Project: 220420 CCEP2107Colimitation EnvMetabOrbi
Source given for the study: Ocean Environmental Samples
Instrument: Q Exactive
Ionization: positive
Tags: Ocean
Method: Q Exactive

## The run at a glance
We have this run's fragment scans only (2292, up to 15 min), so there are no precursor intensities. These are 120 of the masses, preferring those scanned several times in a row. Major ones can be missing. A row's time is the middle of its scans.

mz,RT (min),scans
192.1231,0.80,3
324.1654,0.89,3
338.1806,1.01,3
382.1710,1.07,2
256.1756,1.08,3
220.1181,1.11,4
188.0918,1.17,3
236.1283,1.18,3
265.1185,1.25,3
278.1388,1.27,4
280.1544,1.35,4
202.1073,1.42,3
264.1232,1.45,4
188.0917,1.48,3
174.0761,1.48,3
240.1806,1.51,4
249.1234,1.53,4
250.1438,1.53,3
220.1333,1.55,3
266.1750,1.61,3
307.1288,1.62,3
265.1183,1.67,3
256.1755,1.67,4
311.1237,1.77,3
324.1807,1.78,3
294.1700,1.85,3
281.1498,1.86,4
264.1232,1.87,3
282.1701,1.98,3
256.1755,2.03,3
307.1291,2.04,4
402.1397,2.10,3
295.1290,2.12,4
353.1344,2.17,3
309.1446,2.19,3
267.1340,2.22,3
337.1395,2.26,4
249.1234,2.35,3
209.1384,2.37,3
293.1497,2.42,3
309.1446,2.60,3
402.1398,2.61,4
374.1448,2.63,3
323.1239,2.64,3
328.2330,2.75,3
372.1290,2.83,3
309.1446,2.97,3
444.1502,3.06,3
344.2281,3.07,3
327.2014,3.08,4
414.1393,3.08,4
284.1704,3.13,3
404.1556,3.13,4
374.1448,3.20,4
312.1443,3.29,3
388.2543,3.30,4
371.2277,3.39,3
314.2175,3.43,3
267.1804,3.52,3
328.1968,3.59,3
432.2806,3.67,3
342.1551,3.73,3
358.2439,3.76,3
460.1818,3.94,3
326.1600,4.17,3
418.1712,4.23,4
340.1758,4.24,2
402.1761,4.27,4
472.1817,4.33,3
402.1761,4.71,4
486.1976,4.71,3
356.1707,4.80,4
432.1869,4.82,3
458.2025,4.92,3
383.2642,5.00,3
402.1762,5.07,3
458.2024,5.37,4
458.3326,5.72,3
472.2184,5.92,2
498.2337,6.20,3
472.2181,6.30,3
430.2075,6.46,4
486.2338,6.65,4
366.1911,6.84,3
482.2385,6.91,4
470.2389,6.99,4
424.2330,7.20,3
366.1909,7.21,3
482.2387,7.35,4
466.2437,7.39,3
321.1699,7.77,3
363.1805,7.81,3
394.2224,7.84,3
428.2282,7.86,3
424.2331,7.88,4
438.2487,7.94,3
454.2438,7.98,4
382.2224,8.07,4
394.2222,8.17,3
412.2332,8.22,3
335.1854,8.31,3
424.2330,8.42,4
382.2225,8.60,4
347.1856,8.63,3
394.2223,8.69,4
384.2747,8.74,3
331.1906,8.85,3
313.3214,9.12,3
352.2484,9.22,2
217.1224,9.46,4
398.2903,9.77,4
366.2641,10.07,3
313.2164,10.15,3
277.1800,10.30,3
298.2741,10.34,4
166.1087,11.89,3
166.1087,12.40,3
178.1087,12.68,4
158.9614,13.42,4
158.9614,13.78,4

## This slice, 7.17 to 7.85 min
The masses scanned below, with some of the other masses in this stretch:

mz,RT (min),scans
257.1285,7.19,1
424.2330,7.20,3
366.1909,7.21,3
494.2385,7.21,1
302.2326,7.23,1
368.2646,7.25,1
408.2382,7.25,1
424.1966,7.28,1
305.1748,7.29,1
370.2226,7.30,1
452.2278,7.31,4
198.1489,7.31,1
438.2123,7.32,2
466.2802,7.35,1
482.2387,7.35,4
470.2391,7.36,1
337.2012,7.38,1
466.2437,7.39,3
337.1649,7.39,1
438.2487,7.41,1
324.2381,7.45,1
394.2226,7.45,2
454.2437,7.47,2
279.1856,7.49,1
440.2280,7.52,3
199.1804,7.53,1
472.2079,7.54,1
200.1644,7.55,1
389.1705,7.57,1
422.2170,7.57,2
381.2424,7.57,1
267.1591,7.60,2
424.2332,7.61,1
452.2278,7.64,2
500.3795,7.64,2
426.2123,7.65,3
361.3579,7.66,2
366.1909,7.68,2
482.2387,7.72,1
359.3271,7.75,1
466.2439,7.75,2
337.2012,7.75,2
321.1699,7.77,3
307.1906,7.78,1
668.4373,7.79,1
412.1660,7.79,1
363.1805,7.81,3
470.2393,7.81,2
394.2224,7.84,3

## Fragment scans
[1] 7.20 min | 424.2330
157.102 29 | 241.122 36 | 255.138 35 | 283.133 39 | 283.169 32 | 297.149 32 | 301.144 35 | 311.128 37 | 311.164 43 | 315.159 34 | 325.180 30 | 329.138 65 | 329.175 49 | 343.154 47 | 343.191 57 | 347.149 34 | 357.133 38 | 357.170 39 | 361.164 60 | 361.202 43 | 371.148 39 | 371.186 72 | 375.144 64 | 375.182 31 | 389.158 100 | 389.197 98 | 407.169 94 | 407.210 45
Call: Ion C22H34NO7+, likely [M+NH4]+ of C22H30O7; structure open.
Fragment ions: 157.102: C12H13+; 283.169: C19H23O2+; 297.149: C19H21O3+; 311.128: C19H19O4+; 311.164: C20H23O3+; 315.159: C19H23O4+; 325.180: C21H25O3+; 329.138: C19H21O5+; 329.175: C20H25O4+; 343.154: C20H23O5+; 343.191: C21H27O4+; 347.149: C19H23O6+; 357.170: C21H25O5+; 361.164: C20H25O6+; 361.202: C21H29O5+ (loss of CH5NO2); 371.186: C22H27O5+ (loss of 2 H2O + NH3); 389.197: C22H29O6+ (loss of H2O + NH3)

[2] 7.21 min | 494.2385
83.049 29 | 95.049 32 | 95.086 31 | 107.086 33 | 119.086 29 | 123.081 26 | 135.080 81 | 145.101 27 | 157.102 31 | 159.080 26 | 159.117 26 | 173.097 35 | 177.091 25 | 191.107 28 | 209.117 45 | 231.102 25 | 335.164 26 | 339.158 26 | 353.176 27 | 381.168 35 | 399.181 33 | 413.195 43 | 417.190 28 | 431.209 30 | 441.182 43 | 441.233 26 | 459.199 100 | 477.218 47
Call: Tentative composition C25H36NO9+.
Fragment ions: 83.049: C5H7O+; 95.049: C6H7O+; 95.086: C7H11+; 107.086: C8H11+; 119.086: C9H11+; 123.081: C8H11O+; 135.080: C9H11O+; 145.101: C11H13+; 157.102: C12H13+; 159.080: C11H11O+; 159.117: C12H15+; 173.097: C12H13O+; 177.091: C11H13O2+; 191.107: C12H15O2+; 209.117: C12H17O3+; 231.102: C14H15O3+; 335.164: C22H23O3+; 353.176: C22H25O4+; 399.181: C23H27O6+; 413.195: C24H29O6+; 417.190: C23H29O7+ (loss of C2H7NO2)

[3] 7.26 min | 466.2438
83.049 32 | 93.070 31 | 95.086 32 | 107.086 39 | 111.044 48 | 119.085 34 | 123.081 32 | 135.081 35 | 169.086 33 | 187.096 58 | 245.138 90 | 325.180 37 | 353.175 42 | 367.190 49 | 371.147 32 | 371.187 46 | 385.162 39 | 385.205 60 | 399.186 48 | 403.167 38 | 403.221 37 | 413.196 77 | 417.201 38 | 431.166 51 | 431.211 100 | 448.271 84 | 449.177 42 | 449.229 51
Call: Ion formula C24H36NO8+; adduct and structure open.
Fragment ions: 83.049: C5H7O+; 93.070: C7H9+; 95.086: C7H11+; 107.086: C8H11+; 111.044: C6H7O2+; 119.085: C9H11+; 123.081: C8H11O+; 135.081: C9H11O+; 169.086: C9H13O3+; 187.096: C9H15O4+; 245.138: C12H21O5+; 325.180: C21H25O3+; 353.175: C22H25O4+; 367.190: C23H27O4+; 403.221: C19H33NO8+•; 413.196: C24H29O6+ (loss of 2 H2O + NH3)

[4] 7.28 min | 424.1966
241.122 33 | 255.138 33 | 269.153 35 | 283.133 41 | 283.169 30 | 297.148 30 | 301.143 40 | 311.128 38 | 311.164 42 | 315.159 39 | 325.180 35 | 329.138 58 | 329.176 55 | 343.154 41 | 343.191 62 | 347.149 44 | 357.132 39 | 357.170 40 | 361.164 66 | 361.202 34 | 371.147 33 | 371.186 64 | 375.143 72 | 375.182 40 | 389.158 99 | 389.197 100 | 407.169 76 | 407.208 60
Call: Ion C21H30NO8+, likely [M+NH4]+ of C21H26O8; structure open.
Fragment ions: 241.122: C16H17O2+ (loss of C5H13NO6); 255.138: C17H19O2+ (loss of C4H11NO6); 269.153: C18H21O2+ (loss of C3H9NO6); 283.133: C18H19O3+; 283.169: C19H23O2+ (loss of C2H7NO6); 297.148: C19H21O3+; 301.143: C18H21O4+ (loss of C3H9NO4); 311.128: C19H19O4+; 311.164: C20H23O3+; 315.159: C19H23O4+ (loss of C2H7NO4); 329.138: C19H21O5+; 329.176: C20H25O4+ (loss of CH5NO4); 343.154: C20H23O5+; 347.149: C19H23O6+ (loss of C2H7NO2); 357.132: C20H21O6+; 361.164: C20H25O6+ (loss of CH5NO2); 375.143: C20H23O7+

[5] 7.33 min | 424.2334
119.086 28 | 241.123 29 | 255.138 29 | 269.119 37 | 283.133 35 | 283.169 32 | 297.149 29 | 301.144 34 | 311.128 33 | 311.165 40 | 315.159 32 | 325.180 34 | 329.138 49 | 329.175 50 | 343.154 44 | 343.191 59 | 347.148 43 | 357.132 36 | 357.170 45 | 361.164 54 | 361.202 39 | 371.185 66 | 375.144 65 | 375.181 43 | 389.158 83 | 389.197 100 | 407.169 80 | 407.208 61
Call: Ion C22H34NO7+, likely [M+NH4]+ of C22H30O7; structure open.
Fragment ions: 119.086: C9H11+; 283.169: C19H23O2+; 297.149: C19H21O3+; 311.128: C19H19O4+; 311.165: C20H23O3+; 315.159: C19H23O4+; 325.180: C21H25O3+; 329.138: C19H21O5+; 329.175: C20H25O4+; 343.154: C20H23O5+; 343.191: C21H27O4+; 347.148: C19H23O6+; 357.170: C21H25O5+; 361.164: C20H25O6+; 361.202: C21H29O5+ (loss of CH5NO2); 371.185: C22H27O5+ (loss of 2 H2O + NH3); 375.181: C21H27O6+; 389.197: C22H29O6+ (loss of H2O + NH3)

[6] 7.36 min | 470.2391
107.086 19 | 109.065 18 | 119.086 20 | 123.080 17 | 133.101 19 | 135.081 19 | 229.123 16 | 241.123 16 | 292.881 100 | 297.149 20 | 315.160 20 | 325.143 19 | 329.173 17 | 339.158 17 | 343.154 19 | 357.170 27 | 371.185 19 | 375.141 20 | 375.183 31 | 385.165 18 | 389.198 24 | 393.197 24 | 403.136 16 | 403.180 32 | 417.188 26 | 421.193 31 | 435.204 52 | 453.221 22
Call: Ion C23H36NO9+, likely [M+NH4]+ of C23H32O9; structure open.

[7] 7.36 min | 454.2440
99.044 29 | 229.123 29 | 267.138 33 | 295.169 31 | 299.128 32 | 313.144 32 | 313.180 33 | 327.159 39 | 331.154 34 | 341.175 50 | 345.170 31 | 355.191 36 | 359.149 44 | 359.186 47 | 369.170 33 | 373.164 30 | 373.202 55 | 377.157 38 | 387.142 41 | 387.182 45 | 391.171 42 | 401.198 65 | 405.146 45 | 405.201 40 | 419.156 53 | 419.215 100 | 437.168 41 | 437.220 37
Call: Ion formula C23H36NO8+; adduct and structure open.
Fragment ions: 99.044: C5H7O2+; 229.123: C15H17O2+; 295.169: C20H23O2+; 313.180: C20H25O3+; 327.159: C20H23O4+; 341.175: C21H25O4+; 345.170: C20H25O5+; 355.191: C22H27O4+; 359.149: C20H23O6+; 359.186: C21H27O5+; 369.170: C22H25O5+; 373.202: C22H29O5+; 387.182: C22H27O6+

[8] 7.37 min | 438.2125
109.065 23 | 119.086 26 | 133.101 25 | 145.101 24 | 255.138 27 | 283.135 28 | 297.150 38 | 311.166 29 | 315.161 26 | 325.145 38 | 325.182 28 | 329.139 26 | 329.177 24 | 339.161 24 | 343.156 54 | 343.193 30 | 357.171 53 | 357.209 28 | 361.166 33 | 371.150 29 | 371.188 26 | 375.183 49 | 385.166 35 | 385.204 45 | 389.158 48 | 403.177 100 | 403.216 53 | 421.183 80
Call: Ion formula C22H32NO8+; adduct and structure open.

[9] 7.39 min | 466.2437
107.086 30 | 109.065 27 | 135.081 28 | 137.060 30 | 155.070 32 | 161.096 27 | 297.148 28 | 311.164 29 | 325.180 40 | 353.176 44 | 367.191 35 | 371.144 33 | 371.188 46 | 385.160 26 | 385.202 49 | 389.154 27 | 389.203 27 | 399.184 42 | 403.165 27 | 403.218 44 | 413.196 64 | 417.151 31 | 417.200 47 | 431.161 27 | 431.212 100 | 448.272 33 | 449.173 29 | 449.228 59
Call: Ion C24H36NO8+, likely [M+NH4]+ of C24H32O8; structure open.

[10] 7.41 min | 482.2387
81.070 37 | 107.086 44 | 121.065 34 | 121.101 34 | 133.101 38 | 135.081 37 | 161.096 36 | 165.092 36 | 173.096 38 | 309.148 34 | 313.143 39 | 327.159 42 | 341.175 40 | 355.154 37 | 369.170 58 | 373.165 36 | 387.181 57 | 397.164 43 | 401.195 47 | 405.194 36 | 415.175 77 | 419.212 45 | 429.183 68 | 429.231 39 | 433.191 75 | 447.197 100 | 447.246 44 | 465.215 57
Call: Ion C24H36NO9+, likely [M+NH4]+ of C24H32O9; structure open. This scan alone may not settle the call.
Fragment ions: 81.070: C6H9+; 107.086: C8H11+; 121.065: C8H9O+; 121.101: C9H13+; 133.101: C10H13+; 135.081: C9H11O+; 161.096: C11H13O+; 165.092: C10H13O2+; 173.096: C12H13O+; 341.175: C21H25O4+; 355.154: C21H23O5+; 369.170: C22H25O5+; 373.165: C21H25O6+; 387.181: C22H27O6+; 397.164: C23H25O6+; 401.195: C23H29O6+; 415.175: C23H27O7+

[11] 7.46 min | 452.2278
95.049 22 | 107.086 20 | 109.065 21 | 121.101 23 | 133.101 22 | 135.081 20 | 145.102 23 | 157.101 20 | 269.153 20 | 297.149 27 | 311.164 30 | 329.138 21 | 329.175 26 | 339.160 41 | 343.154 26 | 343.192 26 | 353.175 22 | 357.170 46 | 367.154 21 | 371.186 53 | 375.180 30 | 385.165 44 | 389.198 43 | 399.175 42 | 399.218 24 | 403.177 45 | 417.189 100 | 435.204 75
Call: Ion C23H34NO8+, likely [M+NH4]+ of C23H30O8; structure open.
Fragment ions: 95.049: C6H7O+; 107.086: C8H11+; 109.065: C7H9O+; 121.101: C9H13+; 133.101: C10H13+; 135.081: C9H11O+; 145.102: C11H13+; 157.101: C12H13+; 269.153: C18H21O2+ (loss of C5H13NO6); 311.164: C20H23O3+; 329.175: C20H25O4+ (loss of C3H9NO4); 339.160: C21H23O4+; 343.154: C20H23O5+; 353.175: C22H25O4+; 357.170: C21H25O5+; 367.154: C22H23O5+; 371.186: C22H27O5+; 375.180: C21H27O6+ (loss of C2H7NO2); 385.165: C22H25O6+

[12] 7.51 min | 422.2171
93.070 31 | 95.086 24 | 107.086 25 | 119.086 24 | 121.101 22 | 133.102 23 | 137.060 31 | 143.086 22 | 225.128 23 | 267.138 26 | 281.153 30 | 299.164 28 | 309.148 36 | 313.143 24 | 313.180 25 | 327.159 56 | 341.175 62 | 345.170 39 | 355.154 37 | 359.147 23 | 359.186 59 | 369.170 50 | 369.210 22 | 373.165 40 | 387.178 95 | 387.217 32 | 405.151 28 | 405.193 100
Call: Ion C22H32NO7+, likely [M+NH4]+ of C22H28O7; structure open.
Fragment ions: 93.070: C7H9+; 95.086: C7H11+; 107.086: C8H11+; 119.086: C9H11+; 121.101: C9H13+; 133.102: C10H13+; 137.060: C8H9O2+; 143.086: C11H11+; 225.128: C16H17O+ (loss of C6H15NO6); 281.153: C19H21O2+; 299.164: C19H23O3+ (loss of C3H9NO4); 309.148: C20H21O3+; 313.143: C19H21O4+; 313.180: C20H25O3+ (loss of C2H7NO4); 327.159: C20H23O4+; 341.175: C21H25O4+; 345.170: C20H25O5+ (loss of C2H7NO2); 355.154: C21H23O5+; 359.186: C21H27O5+ (loss of CH5NO2); 369.170: C22H25O5+ (loss of 2 H2O + NH3); 373.165: C21H25O6+

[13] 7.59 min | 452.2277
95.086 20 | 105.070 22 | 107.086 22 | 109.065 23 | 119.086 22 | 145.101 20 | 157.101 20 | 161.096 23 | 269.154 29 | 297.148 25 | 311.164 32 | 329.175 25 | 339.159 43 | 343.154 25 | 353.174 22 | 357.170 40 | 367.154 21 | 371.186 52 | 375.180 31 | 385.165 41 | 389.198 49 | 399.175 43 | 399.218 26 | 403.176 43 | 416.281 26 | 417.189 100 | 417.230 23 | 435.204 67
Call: Ion C23H34NO8+, likely [M+NH4]+ of C23H30O8; structure open.
Fragment ions: 95.086: C7H11+; 105.070: C8H9+; 107.086: C8H11+; 109.065: C7H9O+; 119.086: C9H11+; 145.101: C11H13+; 157.101: C12H13+; 161.096: C11H13O+; 269.154: C18H21O2+ (loss of C5H13NO6); 311.164: C20H23O3+; 329.175: C20H25O4+ (loss of C3H9NO4); 339.159: C21H23O4+; 343.154: C20H23O5+; 353.174: C22H25O4+; 357.170: C21H25O5+; 367.154: C22H23O5+; 371.186: C22H27O5+; 375.180: C21H27O6+ (loss of C2H7NO2); 385.165: C22H25O6+; 403.176: C22H27O7+

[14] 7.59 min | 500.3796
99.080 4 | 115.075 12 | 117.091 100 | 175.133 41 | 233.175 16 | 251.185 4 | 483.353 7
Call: [M+NH4]+ of C24H50O9, probably PPG (8), CC(O)COC(C)COC(C)COC(C)COC(C)COC(C)COC(C)COC(C)CO. Likely class: Organooxygen compounds.
Possible structures for C24H50O9 [M+NH4]+ (probability): PPG (8), CC(O)COC(C)COC(C)COC(C)COC(C)COC(C)COC(C)COC(C)CO (0.75); OCCCOCCCOCCCOCCCOCCCOCCCOCCCOCCCO (0.05); CC(O)COC(C)COC(C)COC(C)COCC(C)OCC(C)OCC(C)OCC(C)O (0.04); other (0.16)
Fragment ions: 99.080: C6H11O+; 115.075: C6H11O2+; 117.091: C6H13O2+; 175.133: C9H19O3+; 233.175: C12H25O4+; 251.185: C12H27O5+; 483.353: C24H51O9+ (loss of NH3)

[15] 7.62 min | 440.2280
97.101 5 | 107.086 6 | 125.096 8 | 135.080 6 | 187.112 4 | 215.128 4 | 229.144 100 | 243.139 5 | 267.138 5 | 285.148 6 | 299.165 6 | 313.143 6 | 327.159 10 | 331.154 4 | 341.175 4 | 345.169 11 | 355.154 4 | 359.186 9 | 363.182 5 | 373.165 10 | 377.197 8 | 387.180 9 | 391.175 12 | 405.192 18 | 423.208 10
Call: Ion C22H34NO8+, likely [M+NH4]+ of C22H30O8; structure open.
Fragment ions: 97.101: C7H13+; 107.086: C8H11+; 125.096: C8H13O+; 135.080: C9H11O+; 187.112: C13H15O+; 215.128: C11H19O4+; 229.144: C12H21O4+; 243.139: C16H19O2+ (loss of C6H15NO6); 299.165: C19H23O3+; 313.143: C19H21O4+; 327.159: C20H23O4+; 331.154: C19H23O5+; 341.175: C21H25O4+; 345.169: C20H25O5+; 355.154: C21H23O5+; 359.186: C21H27O5+; 373.165: C21H25O6+; 377.197: C21H29O6+ (loss of CH5NO2); 387.180: C22H27O6+ (loss of 2 H2O + NH3); 391.175: C21H27O7+; 405.192: C22H29O7+ (loss of H2O + NH3)

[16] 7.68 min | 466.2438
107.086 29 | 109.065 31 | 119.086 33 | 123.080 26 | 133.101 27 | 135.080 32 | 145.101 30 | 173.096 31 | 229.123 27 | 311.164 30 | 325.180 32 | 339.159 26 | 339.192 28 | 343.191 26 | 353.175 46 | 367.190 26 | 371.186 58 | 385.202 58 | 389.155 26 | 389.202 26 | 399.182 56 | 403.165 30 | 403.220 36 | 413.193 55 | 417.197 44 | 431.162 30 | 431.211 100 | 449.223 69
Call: Ion formula C24H36NO8+; adduct and structure open.
Fragment ions: 107.086: C8H11+; 109.065: C7H9O+; 119.086: C9H11+; 123.080: C8H11O+; 133.101: C10H13+; 135.080: C9H11O+; 145.101: C11H13+; 173.096: C12H13O+; 229.123: C15H17O2+; 325.180: C21H25O3+; 339.159: C21H23O4+; 343.191: C21H27O4+ (loss of C3H9NO4); 353.175: C22H25O4+; 367.190: C23H27O4+; 371.186: C22H27O5+; 385.202: C23H29O5+; 403.220: C19H33NO8+•

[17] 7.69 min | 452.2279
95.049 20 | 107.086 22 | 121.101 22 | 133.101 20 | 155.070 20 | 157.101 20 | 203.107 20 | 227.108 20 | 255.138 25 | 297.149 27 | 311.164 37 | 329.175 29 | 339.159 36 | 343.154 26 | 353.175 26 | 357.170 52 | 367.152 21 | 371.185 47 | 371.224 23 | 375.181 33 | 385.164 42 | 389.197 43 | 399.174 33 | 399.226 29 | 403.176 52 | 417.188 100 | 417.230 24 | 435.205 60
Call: Ion formula C23H34NO8+; adduct and structure open.
Fragment ions: 95.049: C6H7O+; 107.086: C8H11+; 121.101: C9H13+; 133.101: C10H13+; 155.070: C8H11O3+; 157.101: C12H13+; 203.107: C13H15O2+; 255.138: C17H19O2+ (loss of C6H15NO6); 311.164: C20H23O3+; 329.175: C20H25O4+ (loss of C3H9NO4); 339.159: C21H23O4+; 343.154: C20H23O5+; 353.175: C22H25O4+; 357.170: C21H25O5+; 371.185: C22H27O5+; 375.181: C21H27O6+ (loss of C2H7NO2); 389.197: C22H29O6+ (loss of CH5NO2); 399.226: C20H33NO7+•; 403.176: C22H27O7+

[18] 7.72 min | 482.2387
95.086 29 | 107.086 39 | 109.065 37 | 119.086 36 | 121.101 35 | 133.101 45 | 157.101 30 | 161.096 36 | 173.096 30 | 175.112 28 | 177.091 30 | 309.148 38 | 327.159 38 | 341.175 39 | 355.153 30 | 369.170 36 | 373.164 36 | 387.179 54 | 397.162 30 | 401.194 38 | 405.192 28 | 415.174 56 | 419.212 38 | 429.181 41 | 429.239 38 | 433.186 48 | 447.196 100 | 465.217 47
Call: Ion C24H36NO9+, likely [M+NH4]+ of C24H32O9; structure open.
Fragment ions: 95.086: C7H11+; 107.086: C8H11+; 109.065: C7H9O+; 119.086: C9H11+; 121.101: C9H13+; 133.101: C10H13+; 157.101: C12H13+; 161.096: C11H13O+; 173.096: C12H13O+; 175.112: C12H15O+; 177.091: C11H13O2+; 341.175: C21H25O4+; 355.153: C21H23O5+; 369.170: C22H25O5+; 373.164: C21H25O6+; 405.192: C22H29O7+ (loss of C2H7NO2); 433.186: C23H29O8+

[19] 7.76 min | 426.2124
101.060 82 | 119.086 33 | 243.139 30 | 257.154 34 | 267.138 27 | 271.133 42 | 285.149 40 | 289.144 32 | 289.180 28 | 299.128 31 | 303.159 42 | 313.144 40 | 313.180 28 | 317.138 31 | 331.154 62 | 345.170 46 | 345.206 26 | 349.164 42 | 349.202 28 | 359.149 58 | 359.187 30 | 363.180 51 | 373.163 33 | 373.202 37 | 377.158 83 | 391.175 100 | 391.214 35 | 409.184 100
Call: Ion C21H32NO8+, likely [M+NH4]+ of C21H28O8; structure open.
Fragment ions: 101.060: C5H9O2+; 119.086: C9H11+; 243.139: C16H19O2+ (loss of C5H13NO6); 257.154: C17H21O2+ (loss of C4H11NO6); 267.138: C18H19O2+; 285.149: C18H21O3+; 289.144: C17H21O4+ (loss of C4H11NO4); 289.180: C18H25O3+ (loss of C3H7NO5); 299.128: C18H19O4+; 303.159: C18H23O4+ (loss of C3H9NO4); 313.144: C19H21O4+; 313.180: C20H25O3+; 317.138: C18H21O5+; 331.154: C19H23O5+; 345.170: C20H25O5+; 349.164: C19H25O6+ (loss of C2H7NO2); 349.202: C20H29O5+ (loss of CH3NO3); 359.149: C20H23O6+; 363.180: C20H27O6+ (loss of CH5NO2); 391.175: C21H27O7+ (loss of H2O + NH3)

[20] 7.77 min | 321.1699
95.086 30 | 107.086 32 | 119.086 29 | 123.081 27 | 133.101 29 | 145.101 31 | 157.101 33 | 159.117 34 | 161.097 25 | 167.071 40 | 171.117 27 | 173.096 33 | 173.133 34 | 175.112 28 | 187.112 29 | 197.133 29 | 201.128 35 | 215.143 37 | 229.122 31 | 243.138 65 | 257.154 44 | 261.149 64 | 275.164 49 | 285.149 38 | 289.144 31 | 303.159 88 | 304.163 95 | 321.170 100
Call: Ion C18H25O5+, likely [M+H]+ of C18H24O5; structure open.
Fragment ions: 95.086: C7H11+; 107.086: C8H11+; 119.086: C9H11+; 123.081: C8H11O+ (loss of C10H14O4); 133.101: C10H13+ (loss of C8H12O5); 145.101: C11H13+ (loss of C7H12O5); 157.101: C12H13+ (loss of C6H12O5); 159.117: C12H15+ (loss of C6H10O5); 161.097: C11H13O+ (loss of C7H12O4); 167.071: C9H11O3+ (loss of C9H14O2); 171.117: C13H15+ (loss of C5H10O5); 173.096: C12H13O+ (loss of C6H12O4); 173.133: C13H17+ (loss of C5H8O5); 175.112: C12H15O+ (loss of C6H10O4); 187.112: C13H15O+ (loss of C5H10O4); 197.133: C15H17+ (loss of C3H8O5); 201.128: C14H17O+ (loss of C4H8O4); 215.143: C15H19O+ (loss of C3H6O4); 229.122: C15H17O2+ (loss of C3H8O3); 243.138: C16H19O2+ (loss of C2H6O3); 257.154: C17H21O2+ (loss of CH2O2 + H2O); 261.149: C16H21O3+ (loss of C2H4O2); 275.164: C17H23O3+ (loss of CH2O2); 285.149: C18H21O3+ (loss of 2 H2O); 289.144: C17H21O4+ (loss of CH4O); 303.159: C18H23O4+ (loss of H2O); 321.170: precursor

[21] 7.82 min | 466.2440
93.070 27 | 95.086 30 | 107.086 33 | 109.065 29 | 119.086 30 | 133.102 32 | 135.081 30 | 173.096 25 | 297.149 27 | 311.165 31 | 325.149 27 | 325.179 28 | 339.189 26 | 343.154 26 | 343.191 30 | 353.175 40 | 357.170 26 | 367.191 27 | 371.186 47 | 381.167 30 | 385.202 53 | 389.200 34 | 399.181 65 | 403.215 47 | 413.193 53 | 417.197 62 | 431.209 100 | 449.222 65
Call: Ion formula C24H36NO8+; adduct and structure open.
Fragment ions: 93.070: C7H9+; 95.086: C7H11+; 107.086: C8H11+; 109.065: C7H9O+; 119.086: C9H11+; 133.102: C10H13+; 135.081: C9H11O+; 173.096: C12H13O+; 343.191: C21H27O4+ (loss of C3H9NO4); 353.175: C22H25O4+; 357.170: C21H25O5+; 367.191: C23H27O4+; 371.186: C22H27O5+; 385.202: C23H29O5+; 399.181: C23H27O6+

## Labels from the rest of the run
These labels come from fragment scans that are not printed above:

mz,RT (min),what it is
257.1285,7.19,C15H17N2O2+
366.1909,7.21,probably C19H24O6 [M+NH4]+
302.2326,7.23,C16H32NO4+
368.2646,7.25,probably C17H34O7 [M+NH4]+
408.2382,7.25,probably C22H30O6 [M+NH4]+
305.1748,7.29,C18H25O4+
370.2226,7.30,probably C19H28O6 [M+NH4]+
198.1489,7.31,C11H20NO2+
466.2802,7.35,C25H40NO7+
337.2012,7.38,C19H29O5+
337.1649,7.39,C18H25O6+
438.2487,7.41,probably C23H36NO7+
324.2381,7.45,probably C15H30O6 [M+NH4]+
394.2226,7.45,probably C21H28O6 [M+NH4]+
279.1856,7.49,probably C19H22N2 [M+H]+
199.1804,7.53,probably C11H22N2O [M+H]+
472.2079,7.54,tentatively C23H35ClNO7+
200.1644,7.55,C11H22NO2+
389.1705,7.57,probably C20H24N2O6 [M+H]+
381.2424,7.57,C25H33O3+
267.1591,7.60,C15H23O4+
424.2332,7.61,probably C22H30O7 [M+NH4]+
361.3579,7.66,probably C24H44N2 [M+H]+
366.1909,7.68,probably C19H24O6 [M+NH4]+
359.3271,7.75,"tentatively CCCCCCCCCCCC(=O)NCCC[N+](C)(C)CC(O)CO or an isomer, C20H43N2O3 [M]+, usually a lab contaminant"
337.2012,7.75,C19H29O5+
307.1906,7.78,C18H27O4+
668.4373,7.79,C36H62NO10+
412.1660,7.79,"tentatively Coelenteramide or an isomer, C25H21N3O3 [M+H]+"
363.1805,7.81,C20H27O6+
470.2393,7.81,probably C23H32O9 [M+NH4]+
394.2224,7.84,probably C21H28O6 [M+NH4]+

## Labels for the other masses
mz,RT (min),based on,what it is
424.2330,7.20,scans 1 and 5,probably C22H30O7 [M+NH4]+
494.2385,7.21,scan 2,tentatively C25H36NO9+
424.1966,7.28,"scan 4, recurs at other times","probably C21H26O8 [M+NH4]+ (perhaps background, or a peak's tail)"
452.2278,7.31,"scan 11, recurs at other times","probably C23H30O8 [M+NH4]+ (perhaps background, or a peak's tail)"
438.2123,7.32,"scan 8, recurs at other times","probably C22H32NO8+ (perhaps background, or a peak's tail)"
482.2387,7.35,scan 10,probably C24H32O9 [M+NH4]+
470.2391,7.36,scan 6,probably C23H32O9 [M+NH4]+
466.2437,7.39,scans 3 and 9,probably C24H32O8 [M+NH4]+
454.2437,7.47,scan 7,C23H36NO8+
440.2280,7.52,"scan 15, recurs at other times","probably C22H30O8 [M+NH4]+ (perhaps background, or a peak's tail)"
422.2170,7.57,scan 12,probably C22H28O7 [M+NH4]+
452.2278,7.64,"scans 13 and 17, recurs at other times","probably C23H30O8 [M+NH4]+ (perhaps background, or a peak's tail)"
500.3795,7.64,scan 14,"likely PPG (8), C24H50O9 [M+NH4]+, usually a lab contaminant"
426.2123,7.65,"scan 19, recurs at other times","probably C21H28O8 [M+NH4]+ (perhaps background, or a peak's tail)"
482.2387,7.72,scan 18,probably C24H32O9 [M+NH4]+
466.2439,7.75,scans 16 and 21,C24H36NO8+
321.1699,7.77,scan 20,probably C18H24O5 [M+H]+